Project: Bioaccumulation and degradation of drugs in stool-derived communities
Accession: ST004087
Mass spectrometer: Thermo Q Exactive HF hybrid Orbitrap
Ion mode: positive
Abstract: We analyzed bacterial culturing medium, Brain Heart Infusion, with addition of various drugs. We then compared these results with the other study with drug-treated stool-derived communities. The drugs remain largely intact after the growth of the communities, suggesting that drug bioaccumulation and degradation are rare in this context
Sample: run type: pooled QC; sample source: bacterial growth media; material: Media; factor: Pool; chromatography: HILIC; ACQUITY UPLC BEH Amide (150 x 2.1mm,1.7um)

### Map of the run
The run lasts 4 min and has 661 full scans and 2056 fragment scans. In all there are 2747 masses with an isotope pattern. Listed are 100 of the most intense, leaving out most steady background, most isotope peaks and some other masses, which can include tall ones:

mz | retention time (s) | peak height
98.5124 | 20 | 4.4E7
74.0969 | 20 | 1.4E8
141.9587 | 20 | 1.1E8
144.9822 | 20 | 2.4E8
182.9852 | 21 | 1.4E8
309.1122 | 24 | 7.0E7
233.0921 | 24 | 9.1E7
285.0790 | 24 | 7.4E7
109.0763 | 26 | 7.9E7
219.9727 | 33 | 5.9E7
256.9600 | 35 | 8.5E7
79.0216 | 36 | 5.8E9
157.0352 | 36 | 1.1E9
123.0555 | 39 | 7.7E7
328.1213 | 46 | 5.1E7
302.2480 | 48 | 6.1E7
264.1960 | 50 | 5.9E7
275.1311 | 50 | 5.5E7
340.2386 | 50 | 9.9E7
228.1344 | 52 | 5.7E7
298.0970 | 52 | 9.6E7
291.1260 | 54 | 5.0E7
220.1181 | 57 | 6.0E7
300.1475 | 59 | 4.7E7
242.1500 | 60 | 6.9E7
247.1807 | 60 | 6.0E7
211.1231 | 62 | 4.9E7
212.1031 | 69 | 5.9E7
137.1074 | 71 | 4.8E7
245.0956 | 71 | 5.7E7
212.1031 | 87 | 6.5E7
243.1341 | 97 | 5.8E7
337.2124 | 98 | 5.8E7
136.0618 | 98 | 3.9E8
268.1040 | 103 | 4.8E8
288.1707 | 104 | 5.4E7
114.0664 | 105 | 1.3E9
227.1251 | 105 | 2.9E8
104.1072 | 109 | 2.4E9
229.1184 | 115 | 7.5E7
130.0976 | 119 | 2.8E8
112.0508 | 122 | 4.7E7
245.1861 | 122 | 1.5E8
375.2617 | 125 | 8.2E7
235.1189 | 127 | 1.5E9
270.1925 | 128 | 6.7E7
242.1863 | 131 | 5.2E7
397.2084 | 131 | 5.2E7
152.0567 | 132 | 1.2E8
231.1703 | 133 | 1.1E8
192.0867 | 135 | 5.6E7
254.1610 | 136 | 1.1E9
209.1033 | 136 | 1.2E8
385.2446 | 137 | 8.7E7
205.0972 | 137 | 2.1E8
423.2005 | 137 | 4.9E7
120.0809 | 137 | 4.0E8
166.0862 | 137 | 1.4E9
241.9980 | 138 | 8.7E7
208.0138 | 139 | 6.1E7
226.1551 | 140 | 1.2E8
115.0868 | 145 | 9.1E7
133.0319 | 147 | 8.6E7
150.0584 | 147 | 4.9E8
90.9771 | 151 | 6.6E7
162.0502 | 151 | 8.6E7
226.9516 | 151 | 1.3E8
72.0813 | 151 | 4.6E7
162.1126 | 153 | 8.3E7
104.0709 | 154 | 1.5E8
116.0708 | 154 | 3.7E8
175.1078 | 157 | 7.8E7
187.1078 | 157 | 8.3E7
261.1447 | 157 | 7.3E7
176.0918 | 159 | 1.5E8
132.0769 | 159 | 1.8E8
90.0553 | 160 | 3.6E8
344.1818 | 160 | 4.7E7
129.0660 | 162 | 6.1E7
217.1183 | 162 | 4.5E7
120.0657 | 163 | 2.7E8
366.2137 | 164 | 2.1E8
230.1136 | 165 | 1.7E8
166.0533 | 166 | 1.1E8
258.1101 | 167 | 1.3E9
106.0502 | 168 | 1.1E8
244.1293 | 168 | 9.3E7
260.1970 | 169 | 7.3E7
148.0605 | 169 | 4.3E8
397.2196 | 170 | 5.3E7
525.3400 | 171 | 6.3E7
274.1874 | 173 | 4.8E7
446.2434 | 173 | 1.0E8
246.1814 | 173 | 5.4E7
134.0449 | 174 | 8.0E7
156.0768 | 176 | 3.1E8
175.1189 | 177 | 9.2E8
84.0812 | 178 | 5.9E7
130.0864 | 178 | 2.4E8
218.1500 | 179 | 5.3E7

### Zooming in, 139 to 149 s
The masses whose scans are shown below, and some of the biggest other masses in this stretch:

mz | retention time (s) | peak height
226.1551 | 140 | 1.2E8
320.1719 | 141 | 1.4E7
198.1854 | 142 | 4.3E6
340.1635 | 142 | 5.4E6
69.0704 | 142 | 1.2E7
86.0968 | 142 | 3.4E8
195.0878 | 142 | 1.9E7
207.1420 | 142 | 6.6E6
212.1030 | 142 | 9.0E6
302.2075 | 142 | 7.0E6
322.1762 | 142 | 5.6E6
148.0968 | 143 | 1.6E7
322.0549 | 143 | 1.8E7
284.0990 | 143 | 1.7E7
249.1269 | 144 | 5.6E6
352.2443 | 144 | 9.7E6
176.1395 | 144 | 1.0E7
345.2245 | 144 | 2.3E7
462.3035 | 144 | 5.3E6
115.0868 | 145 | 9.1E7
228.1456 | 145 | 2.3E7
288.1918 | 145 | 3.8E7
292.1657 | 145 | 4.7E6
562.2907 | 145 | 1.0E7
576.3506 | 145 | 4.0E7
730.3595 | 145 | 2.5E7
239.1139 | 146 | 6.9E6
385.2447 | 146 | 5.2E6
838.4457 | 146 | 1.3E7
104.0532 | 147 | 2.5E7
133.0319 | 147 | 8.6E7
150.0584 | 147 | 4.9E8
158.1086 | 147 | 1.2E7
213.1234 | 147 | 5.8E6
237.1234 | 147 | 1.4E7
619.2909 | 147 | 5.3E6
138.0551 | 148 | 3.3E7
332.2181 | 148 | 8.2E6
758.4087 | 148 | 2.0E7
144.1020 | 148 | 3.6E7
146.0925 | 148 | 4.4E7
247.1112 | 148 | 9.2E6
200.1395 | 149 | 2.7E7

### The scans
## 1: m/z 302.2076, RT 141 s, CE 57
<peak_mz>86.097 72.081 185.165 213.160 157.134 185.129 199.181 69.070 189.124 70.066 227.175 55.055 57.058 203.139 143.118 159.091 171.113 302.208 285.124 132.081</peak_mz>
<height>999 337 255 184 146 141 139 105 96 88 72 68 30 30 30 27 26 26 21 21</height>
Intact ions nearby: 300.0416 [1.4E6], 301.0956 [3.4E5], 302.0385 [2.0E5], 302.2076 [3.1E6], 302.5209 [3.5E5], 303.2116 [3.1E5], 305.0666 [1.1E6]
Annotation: [M+H]+ of C14H27N3O4; a weak lead is Ile-Val-Ala, CCC(C)C(N)C(=O)NC(C(=O)NC(C)C(=O)O)C(C)C or something close to it. (p = 0.51).
Peaks:
55.055 C4H7+
69.070 C5H9+
70.066 C4H8N+
72.081 C4H10N+
86.097 C5H12N+
157.134 C8H17N2O+
185.129 C9H17N2O2+
185.165 C10H21N2O+
189.124 C8H17N2O3+
199.181 C11H23N2O+
213.160 C11H21N2O2+ (C3H7NO2 lost)
227.175 C12H23N2O2+ (C2H5NO2 lost)
302.208 C14H28N3O4+ precursor
Candidates for C14H27N3O4 [M+H]+, with the chance of each:
Ile-Val-Ala, CCC(C)C(N)C(=O)NC(C(=O)NC(C)C(=O)O)C(C)C 0.24
Val-Ile-Ala, CCC(C)C(NC(=O)C(N)C(C)C)C(=O)NC(C)C(=O)O 0.04
Leu-Val-Ala, CC(C)CC(N)C(=O)NC(C(=O)NC(C)C(=O)O)C(C)C 0.03
none of these 0.69

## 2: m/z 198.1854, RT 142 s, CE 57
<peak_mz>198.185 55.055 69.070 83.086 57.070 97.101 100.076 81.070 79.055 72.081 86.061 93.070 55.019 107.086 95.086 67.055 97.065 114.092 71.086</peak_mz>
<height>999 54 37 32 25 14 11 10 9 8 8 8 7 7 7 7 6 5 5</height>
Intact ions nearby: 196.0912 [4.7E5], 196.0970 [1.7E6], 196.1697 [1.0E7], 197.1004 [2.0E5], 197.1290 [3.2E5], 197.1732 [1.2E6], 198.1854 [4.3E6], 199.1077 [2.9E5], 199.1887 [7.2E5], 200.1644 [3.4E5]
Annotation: [M+H]+, C12H23NO, O=C1CCCCCCCCCCCN1, Azacyclotridecan-2-one [level 2] Could also be N-Octyl-2-pyrrolidone (CCCCCCCCN1CCCC1=O).
Peaks:
55.055 C4H7+
57.070 C4H9+
67.055 C5H7+
69.070 C5H9+
71.086 C5H11+
72.081 C4H10N+
79.055 C6H7+
81.070 C6H9+
83.086 C6H11+
86.061 C4H8NO+
93.070 C7H9+
95.086 C7H11+
97.065 C6H9O+
97.101 C7H13+
100.076 C5H10NO+ (C7H14 lost)
107.086 C8H11+
114.092 C6H12NO+ (C6H12 lost)
198.185 C12H24NO+ precursor

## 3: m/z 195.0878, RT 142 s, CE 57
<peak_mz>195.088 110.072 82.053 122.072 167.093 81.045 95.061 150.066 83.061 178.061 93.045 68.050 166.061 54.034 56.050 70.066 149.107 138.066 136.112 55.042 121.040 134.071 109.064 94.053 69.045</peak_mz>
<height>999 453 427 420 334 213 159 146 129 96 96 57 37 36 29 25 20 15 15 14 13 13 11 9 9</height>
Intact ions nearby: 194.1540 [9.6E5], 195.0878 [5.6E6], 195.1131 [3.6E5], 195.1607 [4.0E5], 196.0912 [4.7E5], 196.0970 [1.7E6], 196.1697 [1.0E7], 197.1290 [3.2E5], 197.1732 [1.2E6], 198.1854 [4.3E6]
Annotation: The ion is C8H11N4O2+. (p = 1.00).
Peaks:
54.034 C3H4N+
56.050 C3H6N+
68.050 C4H6N+
70.066 C4H8N+
81.045 C4H5N2+
83.061 C4H7N2+
93.045 C5H5N2+
95.061 C5H7N2+
110.072 C5H8N3+ (C3H3NO2 lost)
122.072 C6H8N3+ (C2H3NO2 lost)
150.066 C7H8N3O+ (CH3NO lost)
166.061 C7H8N3O2+ (CH3N lost)
167.093 C7H11N4O+ (CO lost)
178.061 C8H8N3O2+ (NH3 lost)
195.088 C8H11N4O2+ precursor

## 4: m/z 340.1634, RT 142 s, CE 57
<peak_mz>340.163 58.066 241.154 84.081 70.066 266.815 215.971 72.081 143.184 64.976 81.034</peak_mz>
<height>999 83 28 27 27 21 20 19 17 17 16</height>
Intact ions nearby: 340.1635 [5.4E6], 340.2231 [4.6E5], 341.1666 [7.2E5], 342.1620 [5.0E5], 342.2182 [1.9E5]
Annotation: Elutes with scan 1, and together they fit one molecule, C14H27N3O4, as [M+H]+ there and [M+K]+ here. So this ion is probably C14H27KN3O4+.
Peaks:
58.066 C3H8N+
70.066 C4H8N+
72.081 C4H10N+
81.034 C5H5O+
84.081 C5H10N+
340.163 C14H27KN3O4+ precursor

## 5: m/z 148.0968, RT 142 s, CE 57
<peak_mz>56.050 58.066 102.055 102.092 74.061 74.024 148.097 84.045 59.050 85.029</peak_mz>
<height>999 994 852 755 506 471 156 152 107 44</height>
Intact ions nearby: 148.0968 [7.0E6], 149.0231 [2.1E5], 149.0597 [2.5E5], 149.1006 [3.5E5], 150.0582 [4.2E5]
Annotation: The ion is C6H14NO3+. (p = 1.00). Likely class: Carboxylic acids and derivatives.
Peaks:
56.050 C3H6N+ (C3H8O3 lost)
58.066 C3H8N+ (C3H6O3 lost)
59.050 C3H7O+ (C3H7NO2 lost)
74.024 C2H4NO2+ (C4H10O lost)
74.061 C3H8NO+ (C3H6O2 lost)
84.045 C4H6NO+
85.029 C4H5O2+
102.055 C4H8NO2+ (C2H6O lost)
102.092 C5H12NO+ (CH2O2 lost)
148.097 C6H14NO3+ precursor

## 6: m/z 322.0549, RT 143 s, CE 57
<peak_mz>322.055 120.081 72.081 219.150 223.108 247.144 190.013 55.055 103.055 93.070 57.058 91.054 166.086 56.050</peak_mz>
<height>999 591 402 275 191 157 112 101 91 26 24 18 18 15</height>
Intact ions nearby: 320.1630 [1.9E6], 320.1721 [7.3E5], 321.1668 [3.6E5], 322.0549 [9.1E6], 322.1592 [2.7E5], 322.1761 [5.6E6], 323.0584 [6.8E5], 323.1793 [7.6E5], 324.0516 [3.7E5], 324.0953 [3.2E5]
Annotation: Likely formula C10H13N5O5 ([M+K]+, ion C10H13KN5O5+). (p = 0.93). Likely class: Purine nucleosides. Another ion of the same compound would help confirm this.
Peaks:
55.055 C4H7+
72.081 C4H10N+
93.070 C7H9+
120.081 C8H10N+
190.013 C5H5KN5O+
322.055 C10H13KN5O5+ precursor

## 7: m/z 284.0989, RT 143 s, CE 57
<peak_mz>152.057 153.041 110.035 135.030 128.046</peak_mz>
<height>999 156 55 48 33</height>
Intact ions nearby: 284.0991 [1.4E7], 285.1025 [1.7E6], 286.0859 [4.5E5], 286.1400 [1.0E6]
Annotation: Comes out with scan 6, and together they fit one molecule, C10H13N5O5, as [M+K]+ there and [M+H]+ here. So this ion is probably C10H14N5O5+.
Peaks:
110.035 C4H4N3O+
135.030 C5H3N4O+
152.057 C5H6N5O+
153.041 C5H5N4O2+
Candidates for C10H13N5O5 [M+H]+, with the chance of each:
Guanosine, Nc1nc2c(ncn2C2OC(CO)C(O)C2O)c(=O)[nH]1 0.43
none of these 0.57

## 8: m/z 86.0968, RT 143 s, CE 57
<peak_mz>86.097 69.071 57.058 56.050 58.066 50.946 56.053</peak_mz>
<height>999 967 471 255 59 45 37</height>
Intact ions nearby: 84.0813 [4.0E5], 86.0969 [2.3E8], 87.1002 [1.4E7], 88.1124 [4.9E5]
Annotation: Likely formula C5H11N ([M+H]+, ion C5H12N+). (p = 0.91).
Peaks:
56.050 C3H6N+ (C2H6 lost)
58.066 C3H8N+ (C2H4 lost)
69.071 C5H9+ (NH3 lost)
86.097 C5H12N+ precursor
Candidates for C5H11N [M+H]+, with the chance of each:
pentan-2-imine, CCCC(C)=N 0.11
2-methylbutan-1-imine, CCC(C)C=N 0.07
none of these 0.82

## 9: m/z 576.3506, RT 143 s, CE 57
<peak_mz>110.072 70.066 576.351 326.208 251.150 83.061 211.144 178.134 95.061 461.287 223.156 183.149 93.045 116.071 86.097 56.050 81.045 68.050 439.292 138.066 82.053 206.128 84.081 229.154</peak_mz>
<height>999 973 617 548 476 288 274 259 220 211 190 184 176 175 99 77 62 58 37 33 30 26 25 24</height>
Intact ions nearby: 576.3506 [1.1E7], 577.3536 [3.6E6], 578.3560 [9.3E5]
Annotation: Likely formula C28H45N7O6 ([M+H]+, ion C28H46N7O6+). (p = 0.97).
Peaks:
56.050 C3H6N+
68.050 C4H6N+
70.066 C4H8N+
81.045 C4H5N2+
83.061 C4H7N2+
86.097 C5H12N+
93.045 C5H5N2+
95.061 C5H7N2+
110.072 C5H8N3+
116.071 C5H10NO2+
178.134 C10H16N3+
183.149 C10H19N2O+
211.144 C11H19N2O2+
326.208 C16H28N3O4+
461.287 C23H37N6O4+
576.351 C28H46N7O6+ precursor

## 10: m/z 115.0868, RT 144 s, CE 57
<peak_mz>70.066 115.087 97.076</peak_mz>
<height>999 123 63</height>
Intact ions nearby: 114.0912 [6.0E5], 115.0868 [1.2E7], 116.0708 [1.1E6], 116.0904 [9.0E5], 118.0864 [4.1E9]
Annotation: Likely formula C5H10N2O ([M+H]+, ion C5H11N2O+). (p = 0.96). Likely class: Carboxylic acids and derivatives.
Peaks:
70.066 C4H8N+ (CH3NO lost)
97.076 C5H9N2+ (H2O lost)
115.087 C5H11N2O+ precursor
Candidates, with the chance of each:
3-aminopiperidin-2-one, NC1CCCNC1=O as [M+H]+ 0.26
Ornithine, NCCCC(N)C(=O)O as [M+H-H2O]+ 0.26
none of these 0.48

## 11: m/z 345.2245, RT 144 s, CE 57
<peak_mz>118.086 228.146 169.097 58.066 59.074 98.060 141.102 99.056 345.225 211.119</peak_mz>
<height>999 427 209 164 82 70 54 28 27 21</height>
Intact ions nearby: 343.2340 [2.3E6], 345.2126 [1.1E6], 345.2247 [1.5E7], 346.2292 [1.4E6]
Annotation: Precursor ion composition C14H29N6O4+; no structure assigned.
Peaks:
58.066 C3H8N+
98.060 C5H8NO+
118.086 C5H12NO2+
141.102 C7H13N2O+
169.097 C8H13N2O2+
228.146 C9H18N5O2+
345.225 C14H29N6O4+ precursor

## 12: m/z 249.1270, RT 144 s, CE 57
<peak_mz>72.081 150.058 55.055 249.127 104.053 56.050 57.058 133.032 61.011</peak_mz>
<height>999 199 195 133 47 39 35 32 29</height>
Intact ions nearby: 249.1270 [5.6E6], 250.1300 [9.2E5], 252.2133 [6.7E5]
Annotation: C10H20N2O3S, [M+H]+, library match (level 2). SMILES CSCCC(NC(=O)C(N)C(C)C)C(=O)O. Compound class: Organic acids and derivatives / Carboxylic acids and derivatives.
Peaks:
55.055 C4H7+
56.050 C3H6N+
72.081 C4H10N+ valine immonium
104.053 C4H10NS+
133.032 C5H9O2S+ (piece *C(CCSC)C(=O)O)
150.058 C5H12NO2S+ (piece *NC(CCSC)C(=O)O)
249.127 C10H21N2O3S+ precursor

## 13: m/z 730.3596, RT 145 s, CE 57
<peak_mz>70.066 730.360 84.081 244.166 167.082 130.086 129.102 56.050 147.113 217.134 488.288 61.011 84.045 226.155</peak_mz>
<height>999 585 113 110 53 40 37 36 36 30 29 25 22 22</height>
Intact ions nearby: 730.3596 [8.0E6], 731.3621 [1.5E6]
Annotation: The ion is C35H52N7O8S+. (p = 0.99). Likely class: Polypeptides.
Peaks:
70.066 C4H8N+
84.081 C5H10N+
167.082 C8H11N2O2+
244.166 C11H22N3O3+
730.360 C35H52N7O8S+ precursor

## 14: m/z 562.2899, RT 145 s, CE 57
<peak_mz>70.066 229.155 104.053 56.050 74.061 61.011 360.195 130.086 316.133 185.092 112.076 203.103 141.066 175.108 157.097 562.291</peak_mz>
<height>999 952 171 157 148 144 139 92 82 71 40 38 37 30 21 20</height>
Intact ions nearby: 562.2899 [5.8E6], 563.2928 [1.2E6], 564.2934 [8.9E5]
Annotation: Likely formula C24H43N5O8S ([M+H]+, ion C24H44N5O8S+). (p = 0.95).
Peaks:
56.050 C3H6N+
61.011 C2H5S+
70.066 C4H8N+
74.061 C3H8NO+
104.053 C4H10NS+
130.086 C6H12NO2+
185.092 C8H13N2O3+
229.155 C11H21N2O3+
316.133 C13H22N3O4S+
360.195 C16H30N3O4S+
562.291 C24H44N5O8S+ precursor
Candidates for C24H43N5O8S [M+H]+, with the chance of each:
CSCCC(NC(=O)C(NC(=O)C(N)C(C)O)C(C)O)C(=O)N1CCCC1C(=O)NC(CC(C)C)C(=O)O (in silico) 0.07
CCC(C)C(NC(=O)C1CCCN1C(=O)C(CCSC)NC(=O)C(NC(=O)C(N)C(C)O)C(C)O)C(=O)O (in silico) 0.05
none of these 0.88

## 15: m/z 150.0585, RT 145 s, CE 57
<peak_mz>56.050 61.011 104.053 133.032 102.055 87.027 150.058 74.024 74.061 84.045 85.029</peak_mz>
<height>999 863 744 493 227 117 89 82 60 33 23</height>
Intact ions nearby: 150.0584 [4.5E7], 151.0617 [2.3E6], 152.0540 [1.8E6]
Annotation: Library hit: Methionine; C5H11NO2S; [M+H]+; CSCCC(N)C(=O)O. Class: Organic acids and derivatives / Carboxylic acids and derivatives.
Peaks:
56.050 C3H6N+ (C2H6O2S lost)
61.011 C2H5S+ (C3H7NO2 lost)
74.024 C2H4NO2+ (C3H8S lost)
74.061 C3H8NO+ (C2H4OS lost)
84.045 C4H6NO+
85.029 C4H5O2+
87.027 C4H7S+ (CH5NO2 lost)
102.055 C4H8NO2+ (CH4S lost)
104.053 C4H10NS+ (CH2O2 lost)
133.032 C5H9O2S+ (NH3 lost)
150.058 C5H12NO2S+ precursor

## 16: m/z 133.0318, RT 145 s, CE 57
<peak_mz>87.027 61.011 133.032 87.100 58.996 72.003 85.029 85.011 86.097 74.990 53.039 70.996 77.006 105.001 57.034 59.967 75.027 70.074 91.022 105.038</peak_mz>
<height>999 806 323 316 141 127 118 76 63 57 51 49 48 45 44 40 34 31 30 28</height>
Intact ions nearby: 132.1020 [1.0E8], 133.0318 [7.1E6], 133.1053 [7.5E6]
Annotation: Comes out with scan 15, and the two masses fit one molecule, C5H11NO2S, as [M+H]+ there and [M+H-NH3]+ here. So this ion is probably C5H9O2S+.
Peaks:
53.039 C4H5+ (CH4O2S lost)
57.034 C3H5O+ (C2H4OS lost)
58.996 C2H3S+ (C3H6O2 lost)
61.011 C2H5S+ (C3H4O2 lost)
70.996 C3H3S+ (C2H6O2 lost)
74.990 C2H3OS+ (C3H6O lost)
77.006 C2H5OS+ (C3H4O lost)
85.011 C4H5S+ (CH4O2 lost)
85.029 C4H5O2+ (CH4S lost)
87.027 C4H7S+ (CH2O2 lost)
105.001 C3H5O2S+ (C2H4 lost)
133.032 C5H9O2S+ precursor
Candidates for C5H8O2S [M+H]+, with the chance of each:
3-methylsulfanyloxolan-2-one, CSC1CCOC1=O 0.42
none of these 0.58

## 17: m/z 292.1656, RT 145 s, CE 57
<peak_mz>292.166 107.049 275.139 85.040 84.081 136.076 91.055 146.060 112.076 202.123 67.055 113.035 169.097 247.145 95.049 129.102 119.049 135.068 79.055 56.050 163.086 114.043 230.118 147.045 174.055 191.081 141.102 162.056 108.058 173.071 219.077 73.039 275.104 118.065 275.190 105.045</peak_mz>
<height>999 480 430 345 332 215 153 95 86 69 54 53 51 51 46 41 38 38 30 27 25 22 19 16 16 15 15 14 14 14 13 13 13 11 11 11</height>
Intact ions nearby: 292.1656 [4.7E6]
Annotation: The ion is C15H22N3O3+. (p = 0.99). Likely class: Carboxylic acids and derivatives.
Peaks:
56.050 C3H6N+
67.055 C5H7+
79.055 C6H7+
84.081 C5H10N+
85.040 C3H5N2O+
91.055 C7H7+
95.049 C6H7O+
107.049 C7H7O+
112.076 C6H10NO+
113.035 C4H5N2O2+
119.049 C8H7O+
129.102 C6H13N2O+
136.076 C8H10NO+
146.060 C9H8NO+
163.086 C9H11N2O+
169.097 C8H13N2O2+
202.123 C13H16NO+ (C2H6N2O2 lost)
247.145 C14H19N2O2+ (CH3NO lost)
275.139 C15H19N2O3+ (NH3 lost)
292.166 C15H22N3O3+ precursor

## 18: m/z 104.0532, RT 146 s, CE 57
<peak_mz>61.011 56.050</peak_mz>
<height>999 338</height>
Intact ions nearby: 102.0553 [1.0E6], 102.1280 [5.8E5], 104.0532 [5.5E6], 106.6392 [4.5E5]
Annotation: Appears at about the same time as scan 15, whose fragments include this mass, so it may be a piece formed before the scan. Without that clue: The ion is C4H10NS+. May be an in-source fragment. (p = 1.00).
Peaks:
56.050 C3H6N+ (CH4S lost)
61.011 C2H5S+ (C2H5N lost)

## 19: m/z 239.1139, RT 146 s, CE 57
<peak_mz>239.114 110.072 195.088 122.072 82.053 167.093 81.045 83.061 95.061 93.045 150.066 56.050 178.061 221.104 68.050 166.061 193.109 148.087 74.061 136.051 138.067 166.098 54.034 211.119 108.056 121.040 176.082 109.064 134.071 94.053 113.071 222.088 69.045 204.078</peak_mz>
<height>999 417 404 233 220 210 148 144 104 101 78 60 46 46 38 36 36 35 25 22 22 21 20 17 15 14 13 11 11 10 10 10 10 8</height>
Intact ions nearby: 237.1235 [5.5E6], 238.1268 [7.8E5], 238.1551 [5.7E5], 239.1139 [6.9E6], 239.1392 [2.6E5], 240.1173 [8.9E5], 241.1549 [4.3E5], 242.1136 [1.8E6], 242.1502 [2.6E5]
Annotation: Likely formula C10H14N4O3 ([M+H]+, ion C10H15N4O3+). (p = 0.85).
Peaks:
54.034 C3H4N+
56.050 C3H6N+
68.050 C4H6N+
74.061 C3H8NO+
81.045 C4H5N2+
83.061 C4H7N2+
93.045 C5H5N2+
95.061 C5H7N2+
110.072 C5H8N3+
122.072 C6H8N3+
136.051 C6H6N3O+
138.067 C6H8N3O+
148.087 C8H10N3+ (C2H5NO3 lost)
150.066 C7H8N3O+ (C3H7NO2 lost)
166.061 C7H8N3O2+ (C3H7NO lost)
166.098 C8H12N3O+ (C2H3NO2 lost)
167.093 C7H11N4O+ (C3H4O2 lost)
178.061 C8H8N3O2+ (C2H7NO lost)
193.109 C9H13N4O+ (CH2O2 lost)
195.088 C8H11N4O2+ (C2H4O lost)
211.119 C9H15N4O2+ (CO lost)
221.104 C10H13N4O2+ (H2O lost)
239.114 C10H15N4O3+ precursor
Candidates, with the chance of each:
CC(O)C1NC(=O)C(Cc2cnc[nH]2)NC1=O as [M+H]+ (in silico) 0.13
Thr-His, CC(O)C(N)C(=O)NC(Cc1cnc[nH]1)C(=O)O as [M+H-H2O]+ 0.10
none of these 0.77

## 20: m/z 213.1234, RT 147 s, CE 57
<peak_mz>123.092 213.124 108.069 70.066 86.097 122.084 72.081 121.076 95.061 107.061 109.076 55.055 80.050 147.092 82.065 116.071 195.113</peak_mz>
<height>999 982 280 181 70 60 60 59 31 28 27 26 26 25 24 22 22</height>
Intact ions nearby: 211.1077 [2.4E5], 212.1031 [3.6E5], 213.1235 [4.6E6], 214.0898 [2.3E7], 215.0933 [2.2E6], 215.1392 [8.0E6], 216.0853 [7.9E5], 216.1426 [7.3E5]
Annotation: The ion is C10H17N2O3+. (p = 0.99).
Peaks:
70.066 C4H8N+
72.081 C4H10N+
86.097 C5H12N+
108.069 C6H8N2+•
121.076 C7H9N2+ (C3H8O3 lost)
123.092 C7H11N2+ (C3H6O3 lost)
213.124 C10H17N2O3+ precursor

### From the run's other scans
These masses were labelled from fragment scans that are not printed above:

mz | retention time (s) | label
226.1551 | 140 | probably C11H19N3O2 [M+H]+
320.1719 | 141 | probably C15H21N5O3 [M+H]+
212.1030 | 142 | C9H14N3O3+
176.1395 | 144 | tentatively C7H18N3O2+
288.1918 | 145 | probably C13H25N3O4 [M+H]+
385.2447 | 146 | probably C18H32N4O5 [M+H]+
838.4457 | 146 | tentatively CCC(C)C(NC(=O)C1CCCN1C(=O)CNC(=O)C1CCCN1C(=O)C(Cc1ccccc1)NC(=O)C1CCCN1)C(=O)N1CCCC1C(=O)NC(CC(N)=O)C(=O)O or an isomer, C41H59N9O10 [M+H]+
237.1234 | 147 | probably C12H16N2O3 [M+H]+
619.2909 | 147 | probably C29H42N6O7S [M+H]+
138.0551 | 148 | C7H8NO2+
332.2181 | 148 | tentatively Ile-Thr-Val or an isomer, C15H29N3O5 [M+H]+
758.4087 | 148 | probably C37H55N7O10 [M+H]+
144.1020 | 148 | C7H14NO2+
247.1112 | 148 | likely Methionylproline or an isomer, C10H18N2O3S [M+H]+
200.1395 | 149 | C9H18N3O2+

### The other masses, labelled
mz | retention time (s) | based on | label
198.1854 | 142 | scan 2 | putatively Azacyclotridecan-2-one or an isomer, C12H23NO [M+H]+, usually a lab contaminant
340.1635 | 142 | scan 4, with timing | probably [M+K]+ of the molecule that gives 302.2075 (tentatively Ile-Val-Ala or an isomer)
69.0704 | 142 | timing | probably an in-source fragment of the molecule that gives 302.2075 (tentatively Ile-Val-Ala or an isomer)
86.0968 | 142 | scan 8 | probably C5H11N [M+H]+
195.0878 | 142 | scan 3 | C8H11N4O2+
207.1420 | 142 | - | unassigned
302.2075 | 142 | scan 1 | tentatively Ile-Val-Ala or an isomer, C14H27N3O4 [M+H]+
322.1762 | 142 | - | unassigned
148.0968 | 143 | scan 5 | C6H14NO3+
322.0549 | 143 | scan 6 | probably C10H13N5O5 [M+K]+
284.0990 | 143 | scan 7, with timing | probably [M+H]+ of the molecule that gives 322.0549 (C10H13N5O5)
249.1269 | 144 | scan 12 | putatively CSCCC(NC(=O)C(N)C(C)C)C(=O)O, C10H20N2O3S [M+H]+
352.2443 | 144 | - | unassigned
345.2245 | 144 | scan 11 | C14H29N6O4+
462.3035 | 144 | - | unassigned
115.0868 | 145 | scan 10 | probably C5H10N2O [M+H]+
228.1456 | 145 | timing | probably an in-source fragment of the molecule that gives 345.2245 (C14H29N6O4+)
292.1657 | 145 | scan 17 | C15H22N3O3+
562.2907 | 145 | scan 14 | probably C24H43N5O8S [M+H]+
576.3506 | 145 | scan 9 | probably C28H45N7O6 [M+H]+
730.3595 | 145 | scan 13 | C35H52N7O8S+
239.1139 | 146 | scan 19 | probably C10H14N4O3 [M+H]+
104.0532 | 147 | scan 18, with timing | C4H10NS+, probably an in-source fragment of the molecule that gives 150.0584 (putatively Methionine)
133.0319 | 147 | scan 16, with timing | probably [M+H-NH3]+ of the molecule that gives 150.0584 (putatively Methionine)
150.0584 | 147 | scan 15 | putatively Methionine, C5H11NO2S [M+H]+
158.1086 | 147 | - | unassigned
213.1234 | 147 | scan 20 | C10H17N2O3+
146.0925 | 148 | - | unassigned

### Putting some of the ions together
- At 142 s, 3 masses probably come from one molecule, tentatively Ile-Val-Ala or an isomer (C14H27N3O4): 302.2075 [M+H]+, 340.1635 [M+K]+ and 69.0704 fragment.
- At 143 s, 2 masses probably come from one molecule, C10H13N5O5: 322.0549 [M+K]+ and 284.0990 [M+H]+.
- At 147 s, 3 masses probably come from one molecule, putatively Methionine (C5H11NO2S): 150.0584 [M+H]+, 133.0319 [M+H-NH3]+ and 104.0532 fragment.